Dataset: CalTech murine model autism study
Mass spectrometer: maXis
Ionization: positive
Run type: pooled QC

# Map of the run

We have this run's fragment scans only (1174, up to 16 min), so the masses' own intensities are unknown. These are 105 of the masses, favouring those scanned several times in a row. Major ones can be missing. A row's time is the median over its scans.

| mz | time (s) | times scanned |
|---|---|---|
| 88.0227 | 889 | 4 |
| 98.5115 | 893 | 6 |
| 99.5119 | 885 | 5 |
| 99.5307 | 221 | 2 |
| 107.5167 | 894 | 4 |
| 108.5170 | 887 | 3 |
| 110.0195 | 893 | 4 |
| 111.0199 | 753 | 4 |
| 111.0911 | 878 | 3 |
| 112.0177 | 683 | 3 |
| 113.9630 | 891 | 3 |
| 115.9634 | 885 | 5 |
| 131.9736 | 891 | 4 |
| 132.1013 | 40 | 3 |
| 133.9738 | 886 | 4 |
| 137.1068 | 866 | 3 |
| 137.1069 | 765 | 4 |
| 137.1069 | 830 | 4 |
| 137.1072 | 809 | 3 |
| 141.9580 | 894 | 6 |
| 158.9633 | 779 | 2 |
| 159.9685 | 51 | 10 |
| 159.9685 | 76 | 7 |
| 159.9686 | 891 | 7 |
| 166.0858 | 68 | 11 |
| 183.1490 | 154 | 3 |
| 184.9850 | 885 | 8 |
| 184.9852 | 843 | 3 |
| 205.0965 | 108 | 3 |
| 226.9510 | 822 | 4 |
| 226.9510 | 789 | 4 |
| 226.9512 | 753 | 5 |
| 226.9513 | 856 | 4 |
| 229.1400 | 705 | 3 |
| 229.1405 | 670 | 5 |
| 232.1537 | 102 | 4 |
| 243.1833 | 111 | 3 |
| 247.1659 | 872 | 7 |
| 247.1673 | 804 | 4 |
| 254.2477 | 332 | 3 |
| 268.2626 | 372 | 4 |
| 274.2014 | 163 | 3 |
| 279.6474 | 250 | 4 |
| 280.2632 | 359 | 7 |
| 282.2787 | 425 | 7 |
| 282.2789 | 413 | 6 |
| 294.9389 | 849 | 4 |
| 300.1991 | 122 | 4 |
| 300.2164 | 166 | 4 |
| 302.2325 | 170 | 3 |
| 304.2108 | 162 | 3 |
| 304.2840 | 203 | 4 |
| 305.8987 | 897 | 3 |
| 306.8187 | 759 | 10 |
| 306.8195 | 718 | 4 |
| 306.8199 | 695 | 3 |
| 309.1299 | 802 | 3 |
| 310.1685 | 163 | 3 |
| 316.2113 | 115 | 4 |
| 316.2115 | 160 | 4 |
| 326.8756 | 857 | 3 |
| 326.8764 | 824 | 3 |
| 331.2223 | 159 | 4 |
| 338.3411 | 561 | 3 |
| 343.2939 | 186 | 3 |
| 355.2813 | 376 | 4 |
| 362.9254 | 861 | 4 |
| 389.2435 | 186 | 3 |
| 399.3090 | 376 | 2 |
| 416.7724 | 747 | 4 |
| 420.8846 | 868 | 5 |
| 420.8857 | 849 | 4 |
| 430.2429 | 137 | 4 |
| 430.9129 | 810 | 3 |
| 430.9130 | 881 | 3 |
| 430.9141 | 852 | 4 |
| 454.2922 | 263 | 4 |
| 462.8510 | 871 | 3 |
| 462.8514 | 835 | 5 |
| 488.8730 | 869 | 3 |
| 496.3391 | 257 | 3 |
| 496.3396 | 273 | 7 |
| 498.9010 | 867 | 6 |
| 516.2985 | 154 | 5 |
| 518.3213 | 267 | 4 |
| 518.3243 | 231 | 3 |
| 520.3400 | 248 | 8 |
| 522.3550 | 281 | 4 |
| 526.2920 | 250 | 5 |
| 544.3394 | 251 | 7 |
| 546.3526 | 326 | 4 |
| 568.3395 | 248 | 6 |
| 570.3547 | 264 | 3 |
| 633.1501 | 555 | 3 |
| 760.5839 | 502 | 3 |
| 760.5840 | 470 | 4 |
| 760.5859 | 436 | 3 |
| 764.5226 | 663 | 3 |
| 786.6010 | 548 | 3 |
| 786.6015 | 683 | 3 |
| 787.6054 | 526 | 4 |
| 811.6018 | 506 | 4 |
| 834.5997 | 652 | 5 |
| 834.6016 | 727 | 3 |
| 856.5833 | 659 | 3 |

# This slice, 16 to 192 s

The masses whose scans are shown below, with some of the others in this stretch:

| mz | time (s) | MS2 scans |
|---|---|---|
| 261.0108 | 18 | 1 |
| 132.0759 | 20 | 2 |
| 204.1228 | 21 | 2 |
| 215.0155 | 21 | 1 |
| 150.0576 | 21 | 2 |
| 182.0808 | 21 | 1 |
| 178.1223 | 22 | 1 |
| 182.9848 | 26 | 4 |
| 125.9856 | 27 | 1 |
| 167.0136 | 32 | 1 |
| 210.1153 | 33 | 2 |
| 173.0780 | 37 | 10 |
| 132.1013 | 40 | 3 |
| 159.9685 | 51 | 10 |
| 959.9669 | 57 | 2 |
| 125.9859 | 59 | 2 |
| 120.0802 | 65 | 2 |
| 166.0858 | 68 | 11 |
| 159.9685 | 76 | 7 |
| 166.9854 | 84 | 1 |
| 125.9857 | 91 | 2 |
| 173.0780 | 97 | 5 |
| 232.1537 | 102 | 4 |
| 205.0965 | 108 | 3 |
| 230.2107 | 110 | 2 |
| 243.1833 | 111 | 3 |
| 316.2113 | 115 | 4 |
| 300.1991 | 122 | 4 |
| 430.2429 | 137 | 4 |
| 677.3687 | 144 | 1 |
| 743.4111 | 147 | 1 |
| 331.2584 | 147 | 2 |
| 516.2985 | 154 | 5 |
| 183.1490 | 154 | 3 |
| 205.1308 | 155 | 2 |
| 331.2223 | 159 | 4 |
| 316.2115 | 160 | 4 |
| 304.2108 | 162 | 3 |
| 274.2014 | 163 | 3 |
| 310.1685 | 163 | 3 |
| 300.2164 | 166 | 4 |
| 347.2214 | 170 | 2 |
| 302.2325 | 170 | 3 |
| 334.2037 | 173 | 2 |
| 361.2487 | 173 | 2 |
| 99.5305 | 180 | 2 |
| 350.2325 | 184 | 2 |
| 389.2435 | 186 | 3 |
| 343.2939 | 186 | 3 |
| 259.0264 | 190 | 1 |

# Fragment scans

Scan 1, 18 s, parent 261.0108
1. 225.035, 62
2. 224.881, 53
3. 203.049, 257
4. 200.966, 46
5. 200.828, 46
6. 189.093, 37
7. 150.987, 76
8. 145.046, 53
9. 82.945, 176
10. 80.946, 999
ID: Reads as inorganic or metal-containing ion. A better scan would help confirm this.

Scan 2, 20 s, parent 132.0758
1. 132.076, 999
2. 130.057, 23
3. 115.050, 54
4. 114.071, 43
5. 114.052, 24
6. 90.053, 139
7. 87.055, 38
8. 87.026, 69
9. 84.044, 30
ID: The ion is C4H10N3O2+. A better scan would help confirm this.

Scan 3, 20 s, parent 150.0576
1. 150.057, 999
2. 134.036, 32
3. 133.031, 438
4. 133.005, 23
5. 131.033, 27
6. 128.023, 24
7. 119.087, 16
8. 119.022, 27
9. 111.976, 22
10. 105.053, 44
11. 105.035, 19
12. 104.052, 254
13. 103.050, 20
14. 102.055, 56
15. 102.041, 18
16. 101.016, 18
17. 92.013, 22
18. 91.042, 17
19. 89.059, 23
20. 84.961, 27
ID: [M+H]+ of C5H11NO2S, probably Methionine, CSCCC(N)C(=O)O. Class: Carboxylic acids and derivatives. A better scan would help confirm this.
Fragment ions: 89.059 C4H9O2+ (loss of CH3NS); 102.055 C4H8NO2+ (loss of CH4S); 104.052 C4H10NS+ (loss of CH2O2); 133.031 C5H9O2S+ (loss of NH3); 150.057 C5H12NO2S+ precursor
Ranked candidates for C5H11NO2S [M+H]+: Methionine, CSCCC(N)C(=O)O, p=0.79; other, p=0.21

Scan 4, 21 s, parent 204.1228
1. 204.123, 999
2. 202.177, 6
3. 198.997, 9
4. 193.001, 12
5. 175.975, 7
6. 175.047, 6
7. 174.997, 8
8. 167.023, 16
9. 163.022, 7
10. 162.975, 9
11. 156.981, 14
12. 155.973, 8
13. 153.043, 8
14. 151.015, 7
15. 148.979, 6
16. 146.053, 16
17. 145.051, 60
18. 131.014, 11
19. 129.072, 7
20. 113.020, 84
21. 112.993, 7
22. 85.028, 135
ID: The ion is C9H18NO4+. A better scan would help confirm this.

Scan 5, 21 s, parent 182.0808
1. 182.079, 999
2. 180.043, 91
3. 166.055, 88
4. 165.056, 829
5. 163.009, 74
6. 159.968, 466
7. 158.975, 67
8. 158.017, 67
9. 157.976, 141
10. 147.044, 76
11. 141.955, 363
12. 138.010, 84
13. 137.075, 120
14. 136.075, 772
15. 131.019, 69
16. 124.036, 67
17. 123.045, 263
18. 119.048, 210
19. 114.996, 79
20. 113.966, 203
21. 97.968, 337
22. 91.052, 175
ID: [M+H]+ of C9H11NO3, probably Tyrosine, NC(Cc1ccc(O)cc1)C(=O)O. Class: Carboxylic acids and derivatives.
Fragment ions: 119.048 C8H7O+ (loss of CH5NO2); 123.045 C7H7O2+ (loss of C2H5NO); 136.075 C8H10NO+ tyrosine immonium; 147.044 C9H7O2+ (loss of H2O + NH3); 165.056 C9H9O3+ (loss of NH3); 182.079 C9H12NO3+ precursor
Ranked candidates for C9H11NO3 [M+H]+: Tyrosine, NC(Cc1ccc(O)cc1)C(=O)O, p=0.90; other, p=0.10

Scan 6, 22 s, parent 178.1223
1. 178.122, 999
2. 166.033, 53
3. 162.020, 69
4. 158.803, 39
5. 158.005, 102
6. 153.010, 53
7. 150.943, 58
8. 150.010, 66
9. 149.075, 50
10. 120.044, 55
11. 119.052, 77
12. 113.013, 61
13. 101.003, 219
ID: Best ion formula, uncertain: C11H16NO+. A better scan would help confirm this.

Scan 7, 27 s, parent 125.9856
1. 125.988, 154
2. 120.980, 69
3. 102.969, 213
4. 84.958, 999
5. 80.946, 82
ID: Reads as calcium adduct ion (CaC3H4NO2+).

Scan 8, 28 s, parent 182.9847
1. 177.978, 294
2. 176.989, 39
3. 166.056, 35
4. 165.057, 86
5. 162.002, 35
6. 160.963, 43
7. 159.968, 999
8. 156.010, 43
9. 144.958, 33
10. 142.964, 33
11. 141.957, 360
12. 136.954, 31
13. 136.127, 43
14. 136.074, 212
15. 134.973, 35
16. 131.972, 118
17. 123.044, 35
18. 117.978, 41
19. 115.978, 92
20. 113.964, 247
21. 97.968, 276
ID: Reads as inorganic or metal-containing ion.

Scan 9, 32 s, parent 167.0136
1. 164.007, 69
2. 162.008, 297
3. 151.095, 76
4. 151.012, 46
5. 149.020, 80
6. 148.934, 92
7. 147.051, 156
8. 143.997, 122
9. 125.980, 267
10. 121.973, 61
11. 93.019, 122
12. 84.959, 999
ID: Reads as inorganic or metal-containing ion. A better scan would help confirm this.

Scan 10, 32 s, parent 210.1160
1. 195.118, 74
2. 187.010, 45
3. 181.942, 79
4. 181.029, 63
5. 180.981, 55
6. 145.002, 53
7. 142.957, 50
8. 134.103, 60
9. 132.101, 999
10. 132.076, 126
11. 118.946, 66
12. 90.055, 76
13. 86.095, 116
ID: Tentative formulas, best first: C8H20NO3S+ 0.27.

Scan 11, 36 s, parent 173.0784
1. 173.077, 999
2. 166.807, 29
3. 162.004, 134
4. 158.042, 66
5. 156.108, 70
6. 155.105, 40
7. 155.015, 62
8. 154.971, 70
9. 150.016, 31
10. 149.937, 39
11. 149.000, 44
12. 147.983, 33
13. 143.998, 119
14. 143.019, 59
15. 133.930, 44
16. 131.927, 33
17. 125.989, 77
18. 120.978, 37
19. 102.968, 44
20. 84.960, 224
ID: Reads as inorganic or metal-containing ion. A better scan would help confirm this.

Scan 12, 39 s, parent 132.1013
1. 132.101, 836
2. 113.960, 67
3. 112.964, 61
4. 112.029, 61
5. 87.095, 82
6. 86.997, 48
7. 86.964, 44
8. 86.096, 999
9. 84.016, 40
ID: C6H14NO2+; most likely C6H13NO2 as [M+H]+. No structure assigned. Class: Carboxylic acids and derivatives. A better scan would help confirm this.
Fragment ions: 86.096 C5H12N+ (loss of CH2O2); 132.101 C6H14NO2+ precursor
Ranked candidates for C6H13NO2 [M+H]+: 2-(propylamino)propanoic acid, CCCNC(C)C(=O)O, p=0.08; Leucine, CC(C)CC(N)C(=O)O, p=0.07; other, p=0.85

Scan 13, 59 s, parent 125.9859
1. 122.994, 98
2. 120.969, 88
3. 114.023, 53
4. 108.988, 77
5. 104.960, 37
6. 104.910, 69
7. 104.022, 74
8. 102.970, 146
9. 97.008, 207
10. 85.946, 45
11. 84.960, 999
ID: Reads as calcium adduct ion (CaC3H4NO2+). A better scan would help confirm this.

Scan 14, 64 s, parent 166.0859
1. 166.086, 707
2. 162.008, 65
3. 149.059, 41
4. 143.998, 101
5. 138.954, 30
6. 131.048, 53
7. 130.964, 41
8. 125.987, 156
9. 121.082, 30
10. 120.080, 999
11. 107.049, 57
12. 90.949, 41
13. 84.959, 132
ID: C9H12NO2+; most likely C9H11NO2 as [M+H]+. No structure assigned. A better scan would help confirm this.
Fragment ions: 107.049 C7H7O+ (loss of C2H5NO); 120.080 C8H10N+ (loss of CH2O2); 131.048 C9H7O+ (loss of H2O + NH3); 149.059 C9H9O2+ (loss of NH3); 166.086 C9H12NO2+ precursor
Ranked candidates: Phenylalanine, NC(Cc1ccccc1)C(=O)O as [M+H]+, p=0.12; Cinnamic acid, O=C(O)C=Cc1ccccc1 as [M+NH4]+, p=0.05; other, p=0.83

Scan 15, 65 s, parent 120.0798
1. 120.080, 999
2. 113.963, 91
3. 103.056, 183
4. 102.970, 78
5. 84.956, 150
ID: Best ion formula, uncertain: C8H10N+. A better scan would help confirm this.

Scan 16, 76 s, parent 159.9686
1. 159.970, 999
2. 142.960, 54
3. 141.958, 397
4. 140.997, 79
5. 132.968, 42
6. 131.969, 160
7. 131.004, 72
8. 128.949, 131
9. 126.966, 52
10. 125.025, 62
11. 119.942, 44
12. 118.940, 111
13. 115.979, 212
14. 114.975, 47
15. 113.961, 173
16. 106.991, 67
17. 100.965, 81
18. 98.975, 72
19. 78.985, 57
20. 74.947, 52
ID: Best ion formula, uncertain: C4H2NO4S+. A better scan would help confirm this.

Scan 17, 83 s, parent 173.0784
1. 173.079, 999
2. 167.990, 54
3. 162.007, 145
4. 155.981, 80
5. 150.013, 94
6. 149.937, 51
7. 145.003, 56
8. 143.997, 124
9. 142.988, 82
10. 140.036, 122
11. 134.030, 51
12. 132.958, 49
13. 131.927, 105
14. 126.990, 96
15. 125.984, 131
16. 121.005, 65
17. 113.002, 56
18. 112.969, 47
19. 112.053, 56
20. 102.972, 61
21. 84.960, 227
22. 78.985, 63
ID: Reads as inorganic or metal-containing ion. A better scan would help confirm this.

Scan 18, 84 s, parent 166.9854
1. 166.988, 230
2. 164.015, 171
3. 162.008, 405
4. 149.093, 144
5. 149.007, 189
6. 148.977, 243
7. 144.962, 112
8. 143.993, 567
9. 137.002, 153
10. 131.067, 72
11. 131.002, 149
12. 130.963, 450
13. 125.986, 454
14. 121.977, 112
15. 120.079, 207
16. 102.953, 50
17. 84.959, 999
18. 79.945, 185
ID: Reads as inorganic or metal-containing ion. A better scan would help confirm this.

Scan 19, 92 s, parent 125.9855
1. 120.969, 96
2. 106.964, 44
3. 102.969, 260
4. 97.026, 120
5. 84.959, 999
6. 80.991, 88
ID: Reads as calcium adduct ion (CaC3H4NO2+). A better scan would help confirm this.

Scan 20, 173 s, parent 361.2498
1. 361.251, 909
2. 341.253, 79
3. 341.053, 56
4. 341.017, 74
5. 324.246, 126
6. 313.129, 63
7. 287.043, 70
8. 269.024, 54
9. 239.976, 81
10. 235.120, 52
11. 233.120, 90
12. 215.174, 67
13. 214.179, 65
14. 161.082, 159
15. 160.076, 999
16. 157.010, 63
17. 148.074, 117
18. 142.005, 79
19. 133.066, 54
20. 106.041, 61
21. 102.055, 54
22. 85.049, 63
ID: Best ion formula, uncertain: C21H33N2O3+.
Fragment ions: 102.055 C4H8NO2+; 160.076 C10H10NO+; 214.179 C12H24NO2+ (loss of C9H9NO); 215.174 C11H23N2O2+ (loss of C10H10O); 361.251 C21H33N2O3+ precursor

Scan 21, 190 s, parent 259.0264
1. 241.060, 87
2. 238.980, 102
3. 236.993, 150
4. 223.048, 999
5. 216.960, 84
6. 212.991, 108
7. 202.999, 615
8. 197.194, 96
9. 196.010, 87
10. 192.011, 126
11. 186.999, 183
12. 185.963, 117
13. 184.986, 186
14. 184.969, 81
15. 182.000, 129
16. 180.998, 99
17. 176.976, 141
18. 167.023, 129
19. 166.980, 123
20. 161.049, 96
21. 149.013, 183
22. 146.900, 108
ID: Reads as iron adduct ion (FeC9H15O5+). A better scan would help confirm this.

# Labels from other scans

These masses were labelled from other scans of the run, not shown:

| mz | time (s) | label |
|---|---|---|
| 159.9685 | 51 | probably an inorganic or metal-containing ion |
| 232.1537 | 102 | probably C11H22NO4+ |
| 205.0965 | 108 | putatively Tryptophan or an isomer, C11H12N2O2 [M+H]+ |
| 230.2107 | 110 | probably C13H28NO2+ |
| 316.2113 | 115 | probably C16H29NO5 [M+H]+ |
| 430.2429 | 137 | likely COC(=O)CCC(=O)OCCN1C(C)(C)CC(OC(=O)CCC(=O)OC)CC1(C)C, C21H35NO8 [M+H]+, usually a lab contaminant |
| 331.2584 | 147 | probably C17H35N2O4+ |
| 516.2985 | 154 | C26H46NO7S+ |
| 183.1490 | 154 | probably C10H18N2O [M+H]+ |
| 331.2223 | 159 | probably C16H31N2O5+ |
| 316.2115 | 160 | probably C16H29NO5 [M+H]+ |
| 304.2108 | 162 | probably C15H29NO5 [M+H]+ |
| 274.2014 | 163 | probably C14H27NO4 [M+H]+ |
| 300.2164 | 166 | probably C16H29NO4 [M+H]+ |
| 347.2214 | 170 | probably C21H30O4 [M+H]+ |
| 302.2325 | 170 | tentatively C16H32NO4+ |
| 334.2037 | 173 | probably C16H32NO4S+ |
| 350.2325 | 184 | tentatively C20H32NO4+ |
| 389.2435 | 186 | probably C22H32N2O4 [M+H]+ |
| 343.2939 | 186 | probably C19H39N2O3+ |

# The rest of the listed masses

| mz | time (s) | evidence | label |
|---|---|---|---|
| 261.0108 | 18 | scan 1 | probably an inorganic or metal-containing ion |
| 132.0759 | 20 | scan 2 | probably C4H10N3O2+ |
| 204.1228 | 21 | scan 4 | probably C9H18NO4+ |
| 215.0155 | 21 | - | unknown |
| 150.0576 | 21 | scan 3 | likely Methionine, C5H11NO2S [M+H]+ |
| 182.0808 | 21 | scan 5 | likely Tyrosine, C9H11NO3 [M+H]+ |
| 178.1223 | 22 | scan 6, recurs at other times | tentatively C11H16NO+ (perhaps background, or a peak's tail) |
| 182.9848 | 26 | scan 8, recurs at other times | probably an inorganic or metal-containing ion (perhaps background, or a peak's tail) |
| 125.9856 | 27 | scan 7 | probably a calcium adduct ion |
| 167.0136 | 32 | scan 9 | probably an inorganic or metal-containing ion |
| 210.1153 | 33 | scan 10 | unknown |
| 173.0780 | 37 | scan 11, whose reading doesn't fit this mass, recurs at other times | unknown (perhaps background, or a peak's tail) |
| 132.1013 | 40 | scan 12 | probably C6H13NO2 [M+H]+ |
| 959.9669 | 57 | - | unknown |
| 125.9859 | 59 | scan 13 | probably a calcium adduct ion |
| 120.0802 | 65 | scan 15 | tentatively C8H10N+ |
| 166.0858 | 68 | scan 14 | probably C9H11NO2 [M+H]+ |
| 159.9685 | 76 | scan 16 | tentatively C4H2NO4S+ |
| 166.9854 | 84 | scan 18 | probably an inorganic or metal-containing ion |
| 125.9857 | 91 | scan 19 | probably a calcium adduct ion |
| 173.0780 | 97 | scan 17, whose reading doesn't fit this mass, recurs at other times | unknown (perhaps background, or a peak's tail) |
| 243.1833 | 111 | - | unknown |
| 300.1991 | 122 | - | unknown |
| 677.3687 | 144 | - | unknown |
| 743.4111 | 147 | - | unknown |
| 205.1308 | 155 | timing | probably [M+Na]+ of the molecule that gives 183.1490 (C10H18N2O) |
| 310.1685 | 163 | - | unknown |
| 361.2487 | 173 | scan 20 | tentatively C21H33N2O3+ |
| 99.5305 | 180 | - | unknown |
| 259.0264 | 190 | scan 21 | probably an iron adduct ion |

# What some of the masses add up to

- At 154 s, 2 masses probably come from one molecule, C10H18N2O: 183.1490 [M+H]+ and 205.1308 [M+Na]+.